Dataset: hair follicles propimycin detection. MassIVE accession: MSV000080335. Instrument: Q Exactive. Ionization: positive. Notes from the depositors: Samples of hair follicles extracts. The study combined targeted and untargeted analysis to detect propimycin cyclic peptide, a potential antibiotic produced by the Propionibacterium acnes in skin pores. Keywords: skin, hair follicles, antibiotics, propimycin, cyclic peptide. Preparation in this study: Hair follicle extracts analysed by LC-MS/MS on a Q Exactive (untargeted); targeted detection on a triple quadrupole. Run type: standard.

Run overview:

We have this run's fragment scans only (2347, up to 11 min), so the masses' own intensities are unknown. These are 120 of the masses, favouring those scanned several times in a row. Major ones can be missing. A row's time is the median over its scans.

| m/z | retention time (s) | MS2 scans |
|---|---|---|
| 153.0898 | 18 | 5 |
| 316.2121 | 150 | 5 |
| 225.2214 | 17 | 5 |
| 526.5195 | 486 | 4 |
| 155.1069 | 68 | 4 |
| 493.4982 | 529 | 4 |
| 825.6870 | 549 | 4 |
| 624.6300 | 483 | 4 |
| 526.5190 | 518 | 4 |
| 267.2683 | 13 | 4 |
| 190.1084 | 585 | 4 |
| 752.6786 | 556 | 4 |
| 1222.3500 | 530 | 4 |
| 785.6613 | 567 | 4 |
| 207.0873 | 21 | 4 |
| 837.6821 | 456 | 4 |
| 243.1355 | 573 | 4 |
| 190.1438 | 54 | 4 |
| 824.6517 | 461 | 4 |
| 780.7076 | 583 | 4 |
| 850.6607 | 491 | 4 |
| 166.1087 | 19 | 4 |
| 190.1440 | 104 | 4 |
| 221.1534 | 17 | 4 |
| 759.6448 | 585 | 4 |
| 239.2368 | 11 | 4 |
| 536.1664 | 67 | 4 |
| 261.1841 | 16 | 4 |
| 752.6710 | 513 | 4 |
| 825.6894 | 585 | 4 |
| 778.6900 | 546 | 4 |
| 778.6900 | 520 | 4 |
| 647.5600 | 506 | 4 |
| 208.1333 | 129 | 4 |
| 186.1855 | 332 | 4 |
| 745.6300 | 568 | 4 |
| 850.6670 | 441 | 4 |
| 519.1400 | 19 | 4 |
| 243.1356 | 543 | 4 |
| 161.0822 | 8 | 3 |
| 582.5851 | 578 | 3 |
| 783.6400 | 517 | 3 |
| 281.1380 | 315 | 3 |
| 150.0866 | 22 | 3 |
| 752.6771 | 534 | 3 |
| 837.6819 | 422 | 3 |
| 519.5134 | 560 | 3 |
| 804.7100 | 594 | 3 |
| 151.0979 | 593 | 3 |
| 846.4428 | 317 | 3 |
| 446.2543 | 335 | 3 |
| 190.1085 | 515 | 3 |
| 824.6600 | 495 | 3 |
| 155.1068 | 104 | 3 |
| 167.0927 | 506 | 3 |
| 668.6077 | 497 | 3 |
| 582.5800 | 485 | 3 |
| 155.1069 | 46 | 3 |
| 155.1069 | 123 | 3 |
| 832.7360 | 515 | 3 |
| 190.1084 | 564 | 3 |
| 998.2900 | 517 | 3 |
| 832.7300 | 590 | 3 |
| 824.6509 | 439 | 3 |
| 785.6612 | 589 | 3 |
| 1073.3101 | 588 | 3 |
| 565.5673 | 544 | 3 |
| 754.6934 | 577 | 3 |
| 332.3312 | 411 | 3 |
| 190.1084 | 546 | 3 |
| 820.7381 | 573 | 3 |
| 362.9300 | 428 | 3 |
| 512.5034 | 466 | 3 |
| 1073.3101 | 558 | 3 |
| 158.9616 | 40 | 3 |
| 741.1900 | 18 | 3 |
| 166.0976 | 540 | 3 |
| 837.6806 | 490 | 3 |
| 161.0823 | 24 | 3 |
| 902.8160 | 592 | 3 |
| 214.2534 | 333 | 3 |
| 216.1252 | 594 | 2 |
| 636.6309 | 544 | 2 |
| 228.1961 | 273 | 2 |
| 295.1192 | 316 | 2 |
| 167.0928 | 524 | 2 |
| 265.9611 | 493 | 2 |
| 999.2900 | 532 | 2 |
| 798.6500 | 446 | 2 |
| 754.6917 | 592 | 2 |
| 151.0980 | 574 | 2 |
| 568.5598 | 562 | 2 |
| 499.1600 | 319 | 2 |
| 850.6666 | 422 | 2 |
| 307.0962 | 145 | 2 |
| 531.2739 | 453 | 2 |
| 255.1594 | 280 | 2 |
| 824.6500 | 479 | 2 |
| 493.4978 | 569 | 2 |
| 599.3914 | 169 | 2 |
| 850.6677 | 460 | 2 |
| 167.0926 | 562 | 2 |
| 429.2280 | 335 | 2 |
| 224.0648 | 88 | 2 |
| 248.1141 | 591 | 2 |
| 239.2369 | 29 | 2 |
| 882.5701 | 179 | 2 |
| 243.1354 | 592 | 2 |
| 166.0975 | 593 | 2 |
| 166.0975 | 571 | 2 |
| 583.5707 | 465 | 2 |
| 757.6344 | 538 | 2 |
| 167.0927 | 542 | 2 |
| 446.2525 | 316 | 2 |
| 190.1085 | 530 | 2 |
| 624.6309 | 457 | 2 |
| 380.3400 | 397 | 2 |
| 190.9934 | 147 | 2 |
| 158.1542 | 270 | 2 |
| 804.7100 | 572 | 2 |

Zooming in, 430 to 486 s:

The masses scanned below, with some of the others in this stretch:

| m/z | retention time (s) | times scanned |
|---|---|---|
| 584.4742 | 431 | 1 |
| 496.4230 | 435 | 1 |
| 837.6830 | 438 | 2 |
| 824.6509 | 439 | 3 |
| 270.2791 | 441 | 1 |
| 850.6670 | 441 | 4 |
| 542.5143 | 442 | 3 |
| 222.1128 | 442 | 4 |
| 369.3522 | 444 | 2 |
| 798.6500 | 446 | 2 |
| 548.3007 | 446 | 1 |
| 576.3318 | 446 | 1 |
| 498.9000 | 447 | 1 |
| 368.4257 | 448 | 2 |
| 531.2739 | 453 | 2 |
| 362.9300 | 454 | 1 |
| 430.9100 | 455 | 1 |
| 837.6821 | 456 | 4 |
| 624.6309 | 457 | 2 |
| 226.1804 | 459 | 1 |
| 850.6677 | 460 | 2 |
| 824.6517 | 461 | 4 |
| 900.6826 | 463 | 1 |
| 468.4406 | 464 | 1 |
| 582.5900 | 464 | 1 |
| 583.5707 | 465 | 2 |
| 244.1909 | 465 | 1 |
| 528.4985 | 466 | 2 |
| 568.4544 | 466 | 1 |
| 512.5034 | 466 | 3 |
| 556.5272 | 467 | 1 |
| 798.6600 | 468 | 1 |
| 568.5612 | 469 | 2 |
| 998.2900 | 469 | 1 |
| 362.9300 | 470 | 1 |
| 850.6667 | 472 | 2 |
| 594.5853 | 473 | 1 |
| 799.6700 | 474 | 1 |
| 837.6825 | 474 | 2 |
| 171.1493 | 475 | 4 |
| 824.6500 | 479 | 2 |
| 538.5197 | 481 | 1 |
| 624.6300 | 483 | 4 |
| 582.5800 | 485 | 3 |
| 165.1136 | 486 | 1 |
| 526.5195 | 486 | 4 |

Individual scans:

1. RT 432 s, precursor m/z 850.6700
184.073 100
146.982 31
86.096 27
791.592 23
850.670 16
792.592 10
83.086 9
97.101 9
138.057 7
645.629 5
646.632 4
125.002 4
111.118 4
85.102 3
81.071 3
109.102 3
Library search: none. No formula scored well. Precursor loses C3H9N to 791.592. By mass alone: 97.101 C7H13+, 86.096 C5H12N+, 83.086 C6H11+.

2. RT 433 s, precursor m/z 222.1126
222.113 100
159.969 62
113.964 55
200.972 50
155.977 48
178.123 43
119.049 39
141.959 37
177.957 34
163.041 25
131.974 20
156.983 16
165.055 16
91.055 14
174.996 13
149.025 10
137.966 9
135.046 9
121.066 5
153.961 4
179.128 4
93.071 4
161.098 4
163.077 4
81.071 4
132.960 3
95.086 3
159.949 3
Composition C12H16NO3+; not identified further. A better scan would help confirm this. Much of the strong signal is not assigned to this ion.

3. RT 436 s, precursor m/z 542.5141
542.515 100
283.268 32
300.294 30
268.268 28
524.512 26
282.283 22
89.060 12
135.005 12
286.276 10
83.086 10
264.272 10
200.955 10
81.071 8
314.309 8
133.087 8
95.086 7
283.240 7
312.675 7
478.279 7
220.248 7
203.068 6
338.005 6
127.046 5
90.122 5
Ion formula probably C33H68NO4+. This spectrum alone may not be enough to confirm it. Much of the strong signal is not assigned to this ion.

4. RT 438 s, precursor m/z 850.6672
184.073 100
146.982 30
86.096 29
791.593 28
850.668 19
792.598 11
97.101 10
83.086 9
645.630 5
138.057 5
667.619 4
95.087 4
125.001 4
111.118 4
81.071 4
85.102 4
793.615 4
Tentatively the lipid PC O-42:5 (C50H92NO7P, [M+H]+).
Annotated peaks:
  850.668 precursor
  791.593 C47H84O7P+ (C3H9N lost)
  184.073 C5H15NO4P+
  111.118 C8H15+
  97.101 C7H13+
  95.087 C7H11+
  86.096 C5H12N+
  83.086 C6H11+

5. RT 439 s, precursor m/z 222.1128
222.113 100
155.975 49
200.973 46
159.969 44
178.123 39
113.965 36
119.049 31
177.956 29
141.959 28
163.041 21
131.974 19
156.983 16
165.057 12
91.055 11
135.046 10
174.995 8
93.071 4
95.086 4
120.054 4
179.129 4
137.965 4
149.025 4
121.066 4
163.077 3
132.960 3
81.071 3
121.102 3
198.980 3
Composition C12H16NO3+; not identified further. Much of the strong signal is not assigned to this ion.

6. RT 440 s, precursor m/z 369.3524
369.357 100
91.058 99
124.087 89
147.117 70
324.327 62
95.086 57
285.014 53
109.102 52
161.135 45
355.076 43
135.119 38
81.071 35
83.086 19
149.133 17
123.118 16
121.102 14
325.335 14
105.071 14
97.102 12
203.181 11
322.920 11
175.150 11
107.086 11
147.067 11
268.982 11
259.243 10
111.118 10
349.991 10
Ion formula probably C27H45+.

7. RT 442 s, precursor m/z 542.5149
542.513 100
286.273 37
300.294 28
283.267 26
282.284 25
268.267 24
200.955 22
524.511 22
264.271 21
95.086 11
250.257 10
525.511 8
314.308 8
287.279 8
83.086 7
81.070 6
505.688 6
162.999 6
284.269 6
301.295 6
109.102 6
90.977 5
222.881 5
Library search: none. No formula scored well. By mass alone: 109.102 C8H13+, 95.086 C7H11+, 83.086 C6H11+, 81.070 C6H9+.

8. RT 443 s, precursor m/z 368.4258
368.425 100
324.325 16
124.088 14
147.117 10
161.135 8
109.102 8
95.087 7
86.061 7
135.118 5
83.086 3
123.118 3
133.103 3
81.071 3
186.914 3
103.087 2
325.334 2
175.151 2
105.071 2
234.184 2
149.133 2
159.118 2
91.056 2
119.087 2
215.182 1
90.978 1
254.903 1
Ion formula probably C25H54N+. This spectrum alone may not be enough to confirm it.

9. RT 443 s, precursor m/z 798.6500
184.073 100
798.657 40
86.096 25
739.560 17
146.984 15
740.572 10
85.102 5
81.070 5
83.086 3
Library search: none. No formula scored well. By mass alone: 86.096 C5H12N+, 85.102 C6H13+, 81.070 C6H9+.

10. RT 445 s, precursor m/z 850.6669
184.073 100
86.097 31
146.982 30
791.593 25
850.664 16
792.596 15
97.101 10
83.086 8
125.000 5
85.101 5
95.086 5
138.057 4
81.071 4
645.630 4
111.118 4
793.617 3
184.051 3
Tentatively the lipid PC O-42:5 (C50H92NO7P, [M+H]+).
Annotated peaks:
  850.664 precursor
  792.596 C46H83NO7P+ (C4H10 lost)
  791.593 C47H84O7P+ (C3H9N lost)
  184.073 C5H15NO4P+
  125.000 C2H6O4P+
  97.101 C7H13+
  95.086 C7H11+
  86.097 C5H12N+
  85.101 C6H13+
  83.086 C6H11+
  81.071 C6H9+

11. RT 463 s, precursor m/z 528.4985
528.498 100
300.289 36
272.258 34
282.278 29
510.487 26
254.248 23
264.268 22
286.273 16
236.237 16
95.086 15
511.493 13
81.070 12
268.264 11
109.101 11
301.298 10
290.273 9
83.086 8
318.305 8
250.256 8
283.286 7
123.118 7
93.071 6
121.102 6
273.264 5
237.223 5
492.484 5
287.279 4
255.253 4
Likely formula C32H65NO4 ([M+H]+, ion C32H66NO4+). Likely class: Sphingolipids.
Annotated peaks:
  528.498 precursor
  510.487 C32H64NO3+ (H2O lost)
  300.289 C18H38NO2+
  286.273 C17H36NO2+
  282.278 C18H36NO+
  272.258 C16H34NO2+
  268.264 C17H34NO+
  264.268 C18H34N+
  254.248 C16H32NO+
  237.223 C16H29O+
  236.237 C16H30N+
  123.118 C9H15+
  121.102 C9H13+
  109.101 C8H13+
  95.086 C7H11+
  93.071 C7H9+
  83.086 C6H11+
  81.070 C6H9+

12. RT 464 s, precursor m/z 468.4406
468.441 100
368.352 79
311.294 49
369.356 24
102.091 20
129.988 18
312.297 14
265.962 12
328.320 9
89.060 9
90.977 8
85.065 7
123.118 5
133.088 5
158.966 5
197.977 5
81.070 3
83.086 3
Tentatively CCCCCCCCCCCCCCCCCC(=O)OCCN1C(C)(C)CC(O)CC1(C)C or a related isomer (C29H57NO3, [M+H]+). Likely class: Fatty Acyls.
Annotated peaks:
  468.441 precursor
  368.352 C23H46NO2+ (C6H12O lost)
  328.320 C20H42NO2+ (C9H16O lost)
  311.294 C20H39O2+ (C9H19NO lost)
  102.091 C5H12NO+
  85.065 C5H9O+

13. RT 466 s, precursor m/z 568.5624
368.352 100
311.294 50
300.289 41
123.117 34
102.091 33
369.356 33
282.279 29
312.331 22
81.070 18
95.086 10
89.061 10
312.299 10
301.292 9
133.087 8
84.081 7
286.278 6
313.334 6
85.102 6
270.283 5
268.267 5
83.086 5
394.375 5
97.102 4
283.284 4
Likely formula C36H73NO3 ([M+H]+, ion C36H74NO3+).
Annotated peaks:
  368.352 C23H46NO2+
  311.294 C20H39O2+
  300.289 C18H38NO2+
  282.279 C18H36NO+
  123.117 C9H15+
  102.091 C5H12NO+
  97.102 C7H13+
  95.086 C7H11+
  85.102 C6H13+
  84.081 C5H10N+
  83.086 C6H11+
  81.070 C6H9+

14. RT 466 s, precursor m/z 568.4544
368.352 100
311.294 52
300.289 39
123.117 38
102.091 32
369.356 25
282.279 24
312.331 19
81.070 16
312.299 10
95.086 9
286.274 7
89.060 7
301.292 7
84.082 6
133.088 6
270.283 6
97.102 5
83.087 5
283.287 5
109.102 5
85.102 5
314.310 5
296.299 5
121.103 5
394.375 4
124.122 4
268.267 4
Likely formula C33H61NO6 ([M+H]+, ion C33H62NO6+). A better scan would help confirm this.
Possible structures for C33H61NO6 [M+H]+ (probability):
  CCCCCCCCCCCCCCCCCC(=O)OCCN1C(C)(C)CC(OC(=O)CCC(=O)O)CC1(C)C (in silico) 0.16
  not listed 0.84
Annotated peaks:
  368.352 C23H46NO2+
  311.294 C20H39O2+
  300.289 C18H38NO2+
  286.274 C17H36NO2+
  282.279 C18H36NO+
  123.117 C9H15+
  121.103 C9H13+
  109.102 C8H13+
  102.091 C5H12NO+
  97.102 C7H13+
  95.086 C7H11+
  85.102 C6H13+
  84.082 C5H10N+
  83.087 C6H11+
  81.070 C6H9+

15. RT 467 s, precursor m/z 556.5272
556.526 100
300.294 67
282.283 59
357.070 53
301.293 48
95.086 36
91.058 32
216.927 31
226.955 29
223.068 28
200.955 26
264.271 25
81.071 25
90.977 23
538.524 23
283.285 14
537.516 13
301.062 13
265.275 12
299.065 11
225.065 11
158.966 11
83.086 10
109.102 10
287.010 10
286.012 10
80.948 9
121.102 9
Ion formula probably C34H70NO4+. A better scan would help confirm this. Much of the strong signal is not assigned to this ion.

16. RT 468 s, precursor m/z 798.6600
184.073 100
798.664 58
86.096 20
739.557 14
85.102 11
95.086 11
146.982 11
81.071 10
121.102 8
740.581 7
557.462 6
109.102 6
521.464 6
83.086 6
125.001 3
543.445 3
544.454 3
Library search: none. No formula scored well. By mass alone: 121.102 C9H13+, 109.102 C8H13+, 95.086 C7H11+, 86.096 C5H12N+, 85.102 C6H13+, 83.086 C6H11+, 81.071 C6H9+.

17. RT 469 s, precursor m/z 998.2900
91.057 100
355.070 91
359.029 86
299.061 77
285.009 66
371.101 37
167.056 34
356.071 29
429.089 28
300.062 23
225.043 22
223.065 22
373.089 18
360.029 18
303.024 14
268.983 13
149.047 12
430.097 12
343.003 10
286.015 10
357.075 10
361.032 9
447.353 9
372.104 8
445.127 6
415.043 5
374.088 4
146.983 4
Reads as siloxane background ion.

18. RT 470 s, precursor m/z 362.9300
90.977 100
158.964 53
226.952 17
Reads as salt cluster ion.

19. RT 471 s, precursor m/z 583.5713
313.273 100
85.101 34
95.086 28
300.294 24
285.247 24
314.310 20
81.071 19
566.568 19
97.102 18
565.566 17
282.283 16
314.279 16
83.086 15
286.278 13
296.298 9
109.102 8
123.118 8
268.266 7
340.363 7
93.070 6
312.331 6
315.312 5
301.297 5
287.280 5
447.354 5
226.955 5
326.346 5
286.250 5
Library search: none. Formula candidates: C37H75O4+, score 0.18. By mass alone: 123.118 C9H15+, 109.102 C8H13+, 97.102 C7H13+, 95.086 C7H11+, 93.070 C7H9+, 85.101 C6H13+, 83.086 C6H11+, 81.071 C6H9+.

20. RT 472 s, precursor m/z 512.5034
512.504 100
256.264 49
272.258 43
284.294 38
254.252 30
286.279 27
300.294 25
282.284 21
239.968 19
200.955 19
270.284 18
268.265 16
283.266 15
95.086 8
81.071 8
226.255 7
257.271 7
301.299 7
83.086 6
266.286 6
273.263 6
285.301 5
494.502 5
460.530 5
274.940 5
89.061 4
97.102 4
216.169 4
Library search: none. Formula candidates: C32H66NO3+, score 0.31. By mass alone: 97.102 C7H13+, 95.086 C7H11+, 89.061 C4H9O2+, 83.086 C6H11+, 81.071 C6H9+.

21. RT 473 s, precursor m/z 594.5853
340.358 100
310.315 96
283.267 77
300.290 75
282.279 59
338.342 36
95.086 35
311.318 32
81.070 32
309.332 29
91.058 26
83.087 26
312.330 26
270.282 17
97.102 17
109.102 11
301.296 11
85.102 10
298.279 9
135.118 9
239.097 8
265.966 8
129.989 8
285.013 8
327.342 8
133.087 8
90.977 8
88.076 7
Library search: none. No formula scored well. By mass alone: 135.118 C10H15+, 109.102 C8H13+, 97.102 C7H13+, 95.086 C7H11+, 88.076 C4H10NO+, 85.102 C6H13+, 83.087 C6H11+, 81.070 C6H9+.

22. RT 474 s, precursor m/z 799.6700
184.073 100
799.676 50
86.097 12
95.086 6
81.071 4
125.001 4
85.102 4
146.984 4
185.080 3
[M+H]+ of SM 41:2;O2, C46H91N2O6P.
Annotated peaks:
  799.676 precursor
  184.073 C5H15NO4P+
  125.001 C2H6O4P+
  95.086 C7H11+
  86.097 C5H12N+
  81.071 C6H9+

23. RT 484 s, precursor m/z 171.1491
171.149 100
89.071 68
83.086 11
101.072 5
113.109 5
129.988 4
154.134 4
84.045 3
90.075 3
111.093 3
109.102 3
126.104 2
Likely formula C9H18N2O ([M+H]+, ion C9H19N2O+).
Annotated peaks:
  171.149 precursor
  113.109 C6H13N2+ (C3H6O lost)
  111.093 C6H11N2+ (C3H8O lost)
  101.072 C4H9N2O+ (C5H10 lost)
  89.071 C3H9N2O+ (C6H10 lost)
  84.045 C4H6NO+ (C5H13N lost)
  83.086 C6H11+ (C3H8N2O lost)

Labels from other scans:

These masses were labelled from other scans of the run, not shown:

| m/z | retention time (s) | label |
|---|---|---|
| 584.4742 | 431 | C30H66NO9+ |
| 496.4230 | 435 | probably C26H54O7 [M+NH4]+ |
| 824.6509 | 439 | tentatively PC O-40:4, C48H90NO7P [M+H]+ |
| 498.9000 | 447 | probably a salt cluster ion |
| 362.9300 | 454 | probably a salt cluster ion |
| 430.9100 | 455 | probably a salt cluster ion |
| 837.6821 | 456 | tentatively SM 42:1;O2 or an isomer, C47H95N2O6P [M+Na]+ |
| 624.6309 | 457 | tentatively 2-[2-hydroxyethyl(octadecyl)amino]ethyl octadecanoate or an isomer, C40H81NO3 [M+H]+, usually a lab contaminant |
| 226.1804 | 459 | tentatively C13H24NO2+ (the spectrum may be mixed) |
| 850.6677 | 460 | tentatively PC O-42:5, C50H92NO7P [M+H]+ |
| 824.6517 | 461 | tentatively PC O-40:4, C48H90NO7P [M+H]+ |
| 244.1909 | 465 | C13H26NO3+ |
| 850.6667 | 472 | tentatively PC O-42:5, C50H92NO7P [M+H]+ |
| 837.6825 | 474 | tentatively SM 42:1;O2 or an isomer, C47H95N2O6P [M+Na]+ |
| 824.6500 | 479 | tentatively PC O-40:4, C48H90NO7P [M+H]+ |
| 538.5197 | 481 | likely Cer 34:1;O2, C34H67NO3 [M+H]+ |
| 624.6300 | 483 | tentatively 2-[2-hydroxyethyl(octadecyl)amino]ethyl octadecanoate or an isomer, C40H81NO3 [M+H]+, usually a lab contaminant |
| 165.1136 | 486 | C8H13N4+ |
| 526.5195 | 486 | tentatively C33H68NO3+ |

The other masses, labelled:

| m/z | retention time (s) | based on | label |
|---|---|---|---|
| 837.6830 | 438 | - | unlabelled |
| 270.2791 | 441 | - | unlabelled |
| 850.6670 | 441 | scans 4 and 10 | tentatively PC O-42:5, C50H92NO7P [M+H]+ |
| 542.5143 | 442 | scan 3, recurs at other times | tentatively C33H68NO4+ (the spectrum may be mixed) (perhaps background, or a peak's tail) |
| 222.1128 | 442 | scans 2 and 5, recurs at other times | probably C12H16NO3+ (the spectrum may be mixed) (perhaps background, or a peak's tail) |
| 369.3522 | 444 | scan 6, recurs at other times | tentatively C27H45+ (perhaps background, or a peak's tail) |
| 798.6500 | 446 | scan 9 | unlabelled |
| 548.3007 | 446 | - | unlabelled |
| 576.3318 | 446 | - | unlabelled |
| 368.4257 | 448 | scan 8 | tentatively C25H54N+ |
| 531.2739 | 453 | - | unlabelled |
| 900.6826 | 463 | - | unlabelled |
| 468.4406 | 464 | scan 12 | tentatively CCCCCCCCCCCCCCCCCC(=O)OCCN1C(C)(C)CC(O)CC1(C)C or an isomer, C29H57NO3 [M+H]+, usually a lab contaminant |
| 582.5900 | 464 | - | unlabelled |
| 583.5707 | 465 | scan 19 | unlabelled |
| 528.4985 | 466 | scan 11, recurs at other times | probably C32H65NO4 [M+H]+ (perhaps background, or a peak's tail) |
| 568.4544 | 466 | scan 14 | probably C33H61NO6 [M+H]+ |
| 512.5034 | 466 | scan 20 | unlabelled |
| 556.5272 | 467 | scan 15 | tentatively C34H70NO4+ (the spectrum may be mixed) |
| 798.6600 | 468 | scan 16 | unlabelled |
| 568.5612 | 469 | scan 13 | probably C36H73NO3 [M+H]+ |
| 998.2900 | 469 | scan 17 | probably a siloxane background ion |
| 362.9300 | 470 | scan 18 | probably a salt cluster ion |
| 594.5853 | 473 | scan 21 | unlabelled |
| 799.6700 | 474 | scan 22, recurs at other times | SM 41:2;O2, C46H91N2O6P [M+H]+ (perhaps background, or a peak's tail) |
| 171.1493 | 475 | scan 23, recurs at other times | probably C9H18N2O [M+H]+ (perhaps background, or a peak's tail) |
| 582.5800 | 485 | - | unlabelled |